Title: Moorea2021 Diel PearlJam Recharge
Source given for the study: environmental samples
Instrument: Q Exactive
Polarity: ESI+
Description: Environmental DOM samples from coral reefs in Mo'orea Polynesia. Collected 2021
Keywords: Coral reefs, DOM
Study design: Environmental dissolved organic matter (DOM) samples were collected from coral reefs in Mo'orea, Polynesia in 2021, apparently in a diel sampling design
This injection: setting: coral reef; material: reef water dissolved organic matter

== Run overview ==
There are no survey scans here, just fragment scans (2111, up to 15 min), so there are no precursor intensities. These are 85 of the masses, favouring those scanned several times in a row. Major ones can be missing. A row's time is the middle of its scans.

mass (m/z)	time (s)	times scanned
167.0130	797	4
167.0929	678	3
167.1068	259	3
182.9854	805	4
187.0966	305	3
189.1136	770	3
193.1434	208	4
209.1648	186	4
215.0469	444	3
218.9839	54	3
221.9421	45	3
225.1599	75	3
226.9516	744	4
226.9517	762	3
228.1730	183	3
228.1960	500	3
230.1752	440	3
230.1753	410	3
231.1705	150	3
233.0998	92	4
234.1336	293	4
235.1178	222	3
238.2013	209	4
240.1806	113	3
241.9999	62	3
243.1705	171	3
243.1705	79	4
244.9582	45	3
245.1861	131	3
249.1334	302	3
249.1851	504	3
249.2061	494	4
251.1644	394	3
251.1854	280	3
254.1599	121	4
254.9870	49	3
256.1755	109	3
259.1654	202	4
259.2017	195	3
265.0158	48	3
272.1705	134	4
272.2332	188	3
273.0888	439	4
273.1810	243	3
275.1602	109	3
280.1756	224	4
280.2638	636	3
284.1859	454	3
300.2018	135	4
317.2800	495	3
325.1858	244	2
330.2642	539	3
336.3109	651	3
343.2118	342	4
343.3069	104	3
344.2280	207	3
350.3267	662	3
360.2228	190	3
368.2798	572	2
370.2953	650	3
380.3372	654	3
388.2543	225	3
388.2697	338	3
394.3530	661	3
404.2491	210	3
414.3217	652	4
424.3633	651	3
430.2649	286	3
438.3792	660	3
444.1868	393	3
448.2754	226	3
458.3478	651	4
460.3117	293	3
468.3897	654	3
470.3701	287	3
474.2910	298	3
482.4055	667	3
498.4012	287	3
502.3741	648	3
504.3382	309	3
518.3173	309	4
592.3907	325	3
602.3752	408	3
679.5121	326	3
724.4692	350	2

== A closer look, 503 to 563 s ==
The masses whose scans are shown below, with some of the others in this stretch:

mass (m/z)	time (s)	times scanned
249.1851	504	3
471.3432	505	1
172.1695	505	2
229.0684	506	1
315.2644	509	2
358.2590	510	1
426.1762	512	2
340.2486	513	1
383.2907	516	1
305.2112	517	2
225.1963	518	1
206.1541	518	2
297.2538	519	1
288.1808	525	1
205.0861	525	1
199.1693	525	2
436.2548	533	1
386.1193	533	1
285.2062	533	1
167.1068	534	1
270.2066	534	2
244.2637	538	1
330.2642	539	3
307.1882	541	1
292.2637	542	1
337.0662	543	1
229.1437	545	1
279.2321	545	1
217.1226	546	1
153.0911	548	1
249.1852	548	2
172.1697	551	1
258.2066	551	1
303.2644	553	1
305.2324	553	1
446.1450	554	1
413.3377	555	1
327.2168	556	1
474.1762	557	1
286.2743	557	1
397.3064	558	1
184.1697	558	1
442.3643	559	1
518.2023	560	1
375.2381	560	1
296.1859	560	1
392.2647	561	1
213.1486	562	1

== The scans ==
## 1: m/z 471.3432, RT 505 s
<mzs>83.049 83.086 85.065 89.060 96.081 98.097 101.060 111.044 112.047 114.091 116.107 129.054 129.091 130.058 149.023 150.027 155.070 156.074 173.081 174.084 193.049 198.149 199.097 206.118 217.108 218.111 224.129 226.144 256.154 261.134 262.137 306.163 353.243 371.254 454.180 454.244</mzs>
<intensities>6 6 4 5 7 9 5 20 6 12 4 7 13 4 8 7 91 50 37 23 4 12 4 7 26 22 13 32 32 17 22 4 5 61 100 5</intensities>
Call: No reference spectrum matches. Formula: undetermined. Fragments with one fitting formula: 173.081 C8H13O4+, 155.070 C8H11O3+, 129.091 C7H13O2+, 129.054 C6H9O3+, 114.091 C6H12NO+, 111.044 C6H7O2+, 101.060 C5H9O2+, 98.097 C6H12N+, 96.081 C6H10N+, 89.060 C4H9O2+, 83.086 C6H11+, 83.049 C5H7O+.

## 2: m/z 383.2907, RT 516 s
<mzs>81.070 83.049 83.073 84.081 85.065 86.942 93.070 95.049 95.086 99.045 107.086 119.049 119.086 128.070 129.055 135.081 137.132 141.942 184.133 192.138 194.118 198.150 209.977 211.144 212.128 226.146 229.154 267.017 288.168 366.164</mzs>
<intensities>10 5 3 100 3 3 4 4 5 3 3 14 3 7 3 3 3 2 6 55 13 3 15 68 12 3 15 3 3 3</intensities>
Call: Ion formula probably C21H39N2O4+. This ion alone may not settle the call.
Assigned peaks: 229.154 = C11H21N2O3+ | 212.128 = C11H18NO3+ | 211.144 = C11H19N2O2+ | 194.118 = C11H16NO2+ | 192.138 = C12H18NO+ | 184.133 = C10H18NO2+ | 128.070 = C6H10NO2+ | 119.049 = C8H7O+ | 95.086 = C7H11+ | 95.049 = C6H7O+ | 93.070 = C7H9+ | 84.081 = C5H10N+ | 83.049 = C5H7O+ | 81.070 = C6H9+

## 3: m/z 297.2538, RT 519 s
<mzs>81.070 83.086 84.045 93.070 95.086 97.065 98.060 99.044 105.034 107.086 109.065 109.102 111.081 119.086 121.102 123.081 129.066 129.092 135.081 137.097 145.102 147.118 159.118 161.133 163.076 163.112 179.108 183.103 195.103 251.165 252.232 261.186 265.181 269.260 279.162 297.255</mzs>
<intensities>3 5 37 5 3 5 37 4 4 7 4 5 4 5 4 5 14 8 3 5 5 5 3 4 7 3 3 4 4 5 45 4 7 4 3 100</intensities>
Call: C17H33N2O2+; most likely C17H32N2O2 as [M+H]+. No structure assigned.
Assigned peaks: 297.255 = precursor | 252.232 = C16H30NO+ (loss of CH3NO) | 163.112 = C11H15O+ | 163.076 = C10H11O2+ | 161.133 = C12H17+ | 159.118 = C12H15+ | 147.118 = C11H15+ | 145.102 = C11H13+ | 137.097 = C9H13O+ | 135.081 = C9H11O+ | 129.092 = C7H13O2+ | 129.066 = C5H9N2O2+ | 123.081 = C8H11O+ | 121.102 = C9H13+ | 119.086 = C9H11+ | 111.081 = C7H11O+ | 109.102 = C8H13+ | 109.065 = C7H9O+ | 107.086 = C8H11+ | 105.034 = C7H5O+ | 99.044 = C5H7O2+ | 98.060 = C5H8NO+ | 97.065 = C6H9O+ | 95.086 = C7H11+ | 93.070 = C7H9+ | 84.045 = C4H6NO+ | 83.086 = C6H11+ | 81.070 = C6H9+

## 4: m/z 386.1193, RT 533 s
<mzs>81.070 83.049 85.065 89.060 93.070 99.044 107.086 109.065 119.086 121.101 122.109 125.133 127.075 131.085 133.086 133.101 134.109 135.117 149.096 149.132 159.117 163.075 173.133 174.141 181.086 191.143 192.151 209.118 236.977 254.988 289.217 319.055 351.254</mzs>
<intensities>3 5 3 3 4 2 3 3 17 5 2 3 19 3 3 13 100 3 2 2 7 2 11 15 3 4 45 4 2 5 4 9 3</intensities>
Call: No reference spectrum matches. Ranked ion formulas (unconfirmed): C18H25ClNO4S+, score 0.09. Fragments with one fitting formula: 173.133 C13H17+, 159.117 C12H15+, 133.101 C10H13+, 127.075 C7H11O2+, 121.101 C9H13+, 119.086 C9H11+.

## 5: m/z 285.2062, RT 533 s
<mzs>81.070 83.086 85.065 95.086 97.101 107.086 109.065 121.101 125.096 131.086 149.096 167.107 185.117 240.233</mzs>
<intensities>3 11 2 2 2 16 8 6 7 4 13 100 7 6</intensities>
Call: The ion is C16H29O4+.
Assigned peaks: 185.117 = C10H17O3+ | 167.107 = C10H15O2+ | 149.096 = C10H13O+ | 125.096 = C8H13O+ | 121.101 = C9H13+ | 109.065 = C7H9O+ | 107.086 = C8H11+ | 83.086 = C6H11+

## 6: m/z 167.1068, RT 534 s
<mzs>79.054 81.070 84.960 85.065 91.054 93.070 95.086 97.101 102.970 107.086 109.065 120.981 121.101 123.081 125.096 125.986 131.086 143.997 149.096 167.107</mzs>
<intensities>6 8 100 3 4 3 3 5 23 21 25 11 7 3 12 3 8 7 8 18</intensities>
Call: C10H15O2+; most likely C10H14O2 as [M+H]+. No structure assigned.

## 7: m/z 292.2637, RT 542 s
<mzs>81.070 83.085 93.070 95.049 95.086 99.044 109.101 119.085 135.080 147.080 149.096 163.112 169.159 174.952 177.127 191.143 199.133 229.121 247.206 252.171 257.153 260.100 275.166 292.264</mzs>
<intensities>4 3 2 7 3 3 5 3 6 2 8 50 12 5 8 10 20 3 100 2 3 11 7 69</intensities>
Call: The ion is C19H34NO+.
Assigned peaks: 292.264 = precursor | 247.206 = C17H27O+ (loss of C2H7N) | 191.143 = C13H19O+ | 177.127 = C12H17O+ | 169.159 = C11H21O+ | 163.112 = C11H15O+ | 149.096 = C10H13O+ | 135.080 = C9H11O+ | 109.101 = C8H13+ | 95.049 = C6H7O+ | 81.070 = C6H9+

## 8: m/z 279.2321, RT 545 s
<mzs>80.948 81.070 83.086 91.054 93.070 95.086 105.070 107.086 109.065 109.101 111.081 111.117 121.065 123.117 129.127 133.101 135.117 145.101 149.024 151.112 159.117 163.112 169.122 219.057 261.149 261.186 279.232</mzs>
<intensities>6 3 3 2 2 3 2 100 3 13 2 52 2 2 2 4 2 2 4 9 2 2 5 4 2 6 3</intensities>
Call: The ion is C18H31O2+.
Assigned peaks: 279.232 = precursor | 169.122 = C10H17O2+ | 151.112 = C10H15O+ | 111.117 = C8H15+ | 109.101 = C8H13+ | 107.086 = C8H11+

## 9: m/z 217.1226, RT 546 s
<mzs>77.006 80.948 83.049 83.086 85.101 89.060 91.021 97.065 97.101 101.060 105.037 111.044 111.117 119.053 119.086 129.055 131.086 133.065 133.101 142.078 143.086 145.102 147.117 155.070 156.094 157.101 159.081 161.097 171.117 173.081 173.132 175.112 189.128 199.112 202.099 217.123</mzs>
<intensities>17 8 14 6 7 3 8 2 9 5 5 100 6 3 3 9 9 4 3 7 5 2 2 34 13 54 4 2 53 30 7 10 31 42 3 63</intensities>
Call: The ion is C14H17O2+.
Assigned peaks: 217.123 = precursor | 199.112 = C14H15O+ (loss of H2O) | 189.128 = C13H17O+ (loss of CO) | 175.112 = C12H15O+ (loss of C2H2O) | 173.132 = C13H17+ (loss of CO2) | 171.117 = C13H15+ (loss of CH2O2) | 159.081 = C11H11O+ (loss of C3H6O) | 157.101 = C12H13+ (loss of C2H4O2) | 156.094 = C12H12+• | 143.086 = C11H11+ (loss of C3H6O2) | 131.086 = C10H11+ (loss of C4H6O2) | 111.044 = C6H7O2+ | 101.060 = C5H9O2+ | 97.101 = C7H13+ | 85.101 = C6H13+ | 83.086 = C6H11+ | 83.049 = C5H7O+

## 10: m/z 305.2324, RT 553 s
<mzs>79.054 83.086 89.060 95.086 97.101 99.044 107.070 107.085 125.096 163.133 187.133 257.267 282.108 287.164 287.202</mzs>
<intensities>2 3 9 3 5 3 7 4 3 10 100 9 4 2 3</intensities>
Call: C16H33O5+; most likely C16H32O5 as [M+H]+. No structure assigned.
Ranked candidates for C16H32O5 [M+H]+: CCCCOCCOCCOC(=O)CCCCCCCO (in silico) (0.13) | none of these (0.87)
Assigned peaks: 187.133 = C10H19O3+ | 163.133 = C8H19O3+ | 107.070 = C4H11O3+ | 97.101 = C7H13+ | 89.060 = C4H9O2+

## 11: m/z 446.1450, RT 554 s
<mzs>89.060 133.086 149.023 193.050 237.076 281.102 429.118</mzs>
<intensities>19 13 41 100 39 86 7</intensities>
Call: C22H24NO9+; most likely C22H20O9 as [M+NH4]+. No structure assigned. Class: Carboxylic acids and derivatives.
Ranked candidates for C22H20O9 [M+NH4]+: O=C1OCCOCCOC(=O)c2ccccc2C(=O)OCCOC(=O)c2ccccc21 (0.46) | O=C1OCCOCCOC(=O)c2ccc(cc2)C(=O)OCCOC(=O)c2ccc1cc2 (0.20) | none of these (0.34)
Assigned peaks: 429.118 = C22H21O9+ (loss of NH3) | 281.102 = C14H17O6+ | 237.076 = C12H13O5+ | 193.050 = C10H9O4+ | 149.023 = C8H5O3+ | 133.086 = C6H13O3+ | 89.060 = C4H9O2+

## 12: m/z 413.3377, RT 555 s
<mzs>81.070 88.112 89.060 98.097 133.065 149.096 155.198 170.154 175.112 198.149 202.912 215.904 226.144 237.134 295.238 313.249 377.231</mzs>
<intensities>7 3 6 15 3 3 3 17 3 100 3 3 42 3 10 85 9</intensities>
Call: The ion is C23H45N2O4+.
Assigned peaks: 313.249 = C17H33N2O3+ | 295.238 = C17H31N2O2+ | 226.144 = C12H20NO3+ | 198.149 = C11H20NO2+ | 170.154 = C10H20NO+ | 98.097 = C6H12N+ | 81.070 = C6H9+

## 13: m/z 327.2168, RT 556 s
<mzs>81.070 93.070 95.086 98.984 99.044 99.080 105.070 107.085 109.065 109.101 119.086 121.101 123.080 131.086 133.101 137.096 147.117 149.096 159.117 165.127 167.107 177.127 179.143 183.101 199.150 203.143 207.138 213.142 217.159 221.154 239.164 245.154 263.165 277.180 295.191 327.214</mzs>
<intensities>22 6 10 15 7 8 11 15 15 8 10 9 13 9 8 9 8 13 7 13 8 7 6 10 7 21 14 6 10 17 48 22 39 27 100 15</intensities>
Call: C18H31O5+; most likely C18H30O5 as [M+H]+. No structure assigned.
Assigned peaks: 327.214 = precursor | 295.191 = C17H27O4+ (loss of CH4O) | 277.180 = C17H25O3+ | 263.165 = C16H23O3+ | 245.154 = C16H21O2+ | 239.164 = C14H23O3+ (loss of C4H8O2) | 221.154 = C14H21O2+ | 217.159 = C15H21O+ | 207.138 = C13H19O2+ | 183.101 = C10H15O3+ | 179.143 = C12H19O+ | 177.127 = C12H17O+ | 167.107 = C10H15O2+ | 165.127 = C11H17O+ | 159.117 = C12H15+ | 149.096 = C10H13O+ | 147.117 = C11H15+ | 137.096 = C9H13O+ | 133.101 = C10H13+ | 131.086 = C10H11+ | 123.080 = C8H11O+ | 121.101 = C9H13+ | 119.086 = C9H11+ | 109.101 = C8H13+ | 109.065 = C7H9O+ | 107.085 = C8H11+ | 105.070 = C8H9+ | 99.080 = C6H11O+ | 99.044 = C5H7O2+ | 95.086 = C7H11+ | 93.070 = C7H9+ | 81.070 = C6H9+

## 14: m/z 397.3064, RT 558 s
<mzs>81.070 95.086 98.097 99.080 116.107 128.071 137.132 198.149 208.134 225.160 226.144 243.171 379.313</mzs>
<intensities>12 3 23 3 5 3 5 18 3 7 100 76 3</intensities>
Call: C22H41N2O4+; most likely C22H40N2O4 as [M+H]+. No structure assigned.
Assigned peaks: 243.171 = C12H23N2O3+ | 226.144 = C12H20NO3+ | 225.160 = C12H21N2O2+ | 198.149 = C11H20NO2+ | 137.132 = C10H17+ | 116.107 = C6H14NO+ | 98.097 = C6H12N+ | 81.070 = C6H9+

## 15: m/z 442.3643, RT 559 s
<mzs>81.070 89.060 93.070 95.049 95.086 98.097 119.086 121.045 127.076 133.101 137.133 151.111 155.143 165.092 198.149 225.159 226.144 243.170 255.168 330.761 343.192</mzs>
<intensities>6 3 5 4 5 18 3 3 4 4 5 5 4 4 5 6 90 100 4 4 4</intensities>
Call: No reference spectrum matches. Ranked ion formulas (unconfirmed): C24H48N3O4+, score 0.35. Fragments with one fitting formula: 98.097 C6H12N+, 93.070 C7H9+, 81.070 C6H9+.

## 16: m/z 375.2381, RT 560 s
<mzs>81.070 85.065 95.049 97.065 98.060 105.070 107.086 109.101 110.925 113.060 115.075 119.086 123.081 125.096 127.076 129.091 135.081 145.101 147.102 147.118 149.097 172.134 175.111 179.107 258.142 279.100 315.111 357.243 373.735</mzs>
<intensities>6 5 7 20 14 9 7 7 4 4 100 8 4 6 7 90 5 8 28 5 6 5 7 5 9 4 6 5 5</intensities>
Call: Ion formula probably C19H35O7+.
Assigned peaks: 179.107 = C11H15O2+ | 175.111 = C12H15O+ | 149.097 = C10H13O+ | 147.102 = C7H15O3+ | 145.101 = C11H13+ | 135.081 = C9H11O+ | 129.091 = C7H13O2+ | 127.076 = C7H11O2+ | 125.096 = C8H13O+ | 123.081 = C8H11O+ | 119.086 = C9H11+ | 115.075 = C6H11O2+ | 113.060 = C6H9O2+ | 109.101 = C8H13+ | 107.086 = C8H11+ | 105.070 = C8H9+ | 97.065 = C6H9O+ | 95.049 = C6H7O+ | 85.065 = C5H9O+ | 81.070 = C6H9+

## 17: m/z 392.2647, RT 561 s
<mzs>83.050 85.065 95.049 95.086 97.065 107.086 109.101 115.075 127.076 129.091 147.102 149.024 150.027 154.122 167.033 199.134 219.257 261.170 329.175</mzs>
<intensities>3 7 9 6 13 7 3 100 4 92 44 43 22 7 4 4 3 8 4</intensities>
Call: C19H38NO7+; most likely C19H34O7 as [M+NH4]+. No structure assigned.
Assigned peaks: 261.170 = C13H25O5+ | 154.122 = C9H16NO+ | 149.024 = C8H5O3+ | 147.102 = C7H15O3+ | 129.091 = C7H13O2+ | 127.076 = C7H11O2+ | 115.075 = C6H11O2+ | 107.086 = C8H11+ | 97.065 = C6H9O+ | 95.086 = C7H11+ | 95.049 = C6H7O+ | 85.065 = C5H9O+

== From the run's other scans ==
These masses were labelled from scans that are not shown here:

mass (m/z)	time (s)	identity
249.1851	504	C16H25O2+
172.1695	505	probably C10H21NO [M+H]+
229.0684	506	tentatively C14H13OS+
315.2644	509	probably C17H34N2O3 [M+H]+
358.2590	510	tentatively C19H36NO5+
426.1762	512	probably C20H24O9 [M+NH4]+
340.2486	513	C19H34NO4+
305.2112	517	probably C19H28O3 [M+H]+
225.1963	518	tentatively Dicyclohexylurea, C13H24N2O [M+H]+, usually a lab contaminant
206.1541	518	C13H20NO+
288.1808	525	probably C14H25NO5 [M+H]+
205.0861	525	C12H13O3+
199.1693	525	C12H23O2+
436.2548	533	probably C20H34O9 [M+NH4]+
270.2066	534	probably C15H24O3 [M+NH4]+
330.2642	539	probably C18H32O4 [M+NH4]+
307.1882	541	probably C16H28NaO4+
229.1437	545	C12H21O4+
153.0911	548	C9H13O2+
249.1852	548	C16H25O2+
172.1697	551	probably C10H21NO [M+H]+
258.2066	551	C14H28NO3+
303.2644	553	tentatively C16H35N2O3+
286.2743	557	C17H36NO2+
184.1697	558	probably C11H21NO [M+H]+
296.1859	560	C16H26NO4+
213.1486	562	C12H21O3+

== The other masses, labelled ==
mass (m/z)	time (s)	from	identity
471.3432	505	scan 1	unknown
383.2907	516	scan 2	tentatively C21H39N2O4+
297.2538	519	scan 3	probably C17H32N2O2 [M+H]+
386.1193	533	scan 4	unknown
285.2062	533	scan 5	C16H29O4+
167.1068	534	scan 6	probably C10H14O2 [M+H]+
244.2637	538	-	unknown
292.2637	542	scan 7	C19H34NO+
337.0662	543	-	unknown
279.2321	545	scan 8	C18H31O2+
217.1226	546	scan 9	C14H17O2+
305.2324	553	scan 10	probably C16H32O5 [M+H]+
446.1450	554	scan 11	probably C22H20O9 [M+NH4]+
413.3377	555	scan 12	C23H45N2O4+
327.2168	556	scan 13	probably C18H30O5 [M+H]+
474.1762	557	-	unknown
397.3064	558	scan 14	probably C22H40N2O4 [M+H]+
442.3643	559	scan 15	unknown
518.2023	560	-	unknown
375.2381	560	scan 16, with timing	probably [M+H]+ of the molecule that gives 392.2647 (C19H34O7)
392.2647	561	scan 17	probably C19H34O7 [M+NH4]+

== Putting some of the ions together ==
- At 561 s, 2 masses probably come from one molecule, C19H34O7: 392.2647 [M+NH4]+ and 375.2381 [M+H]+.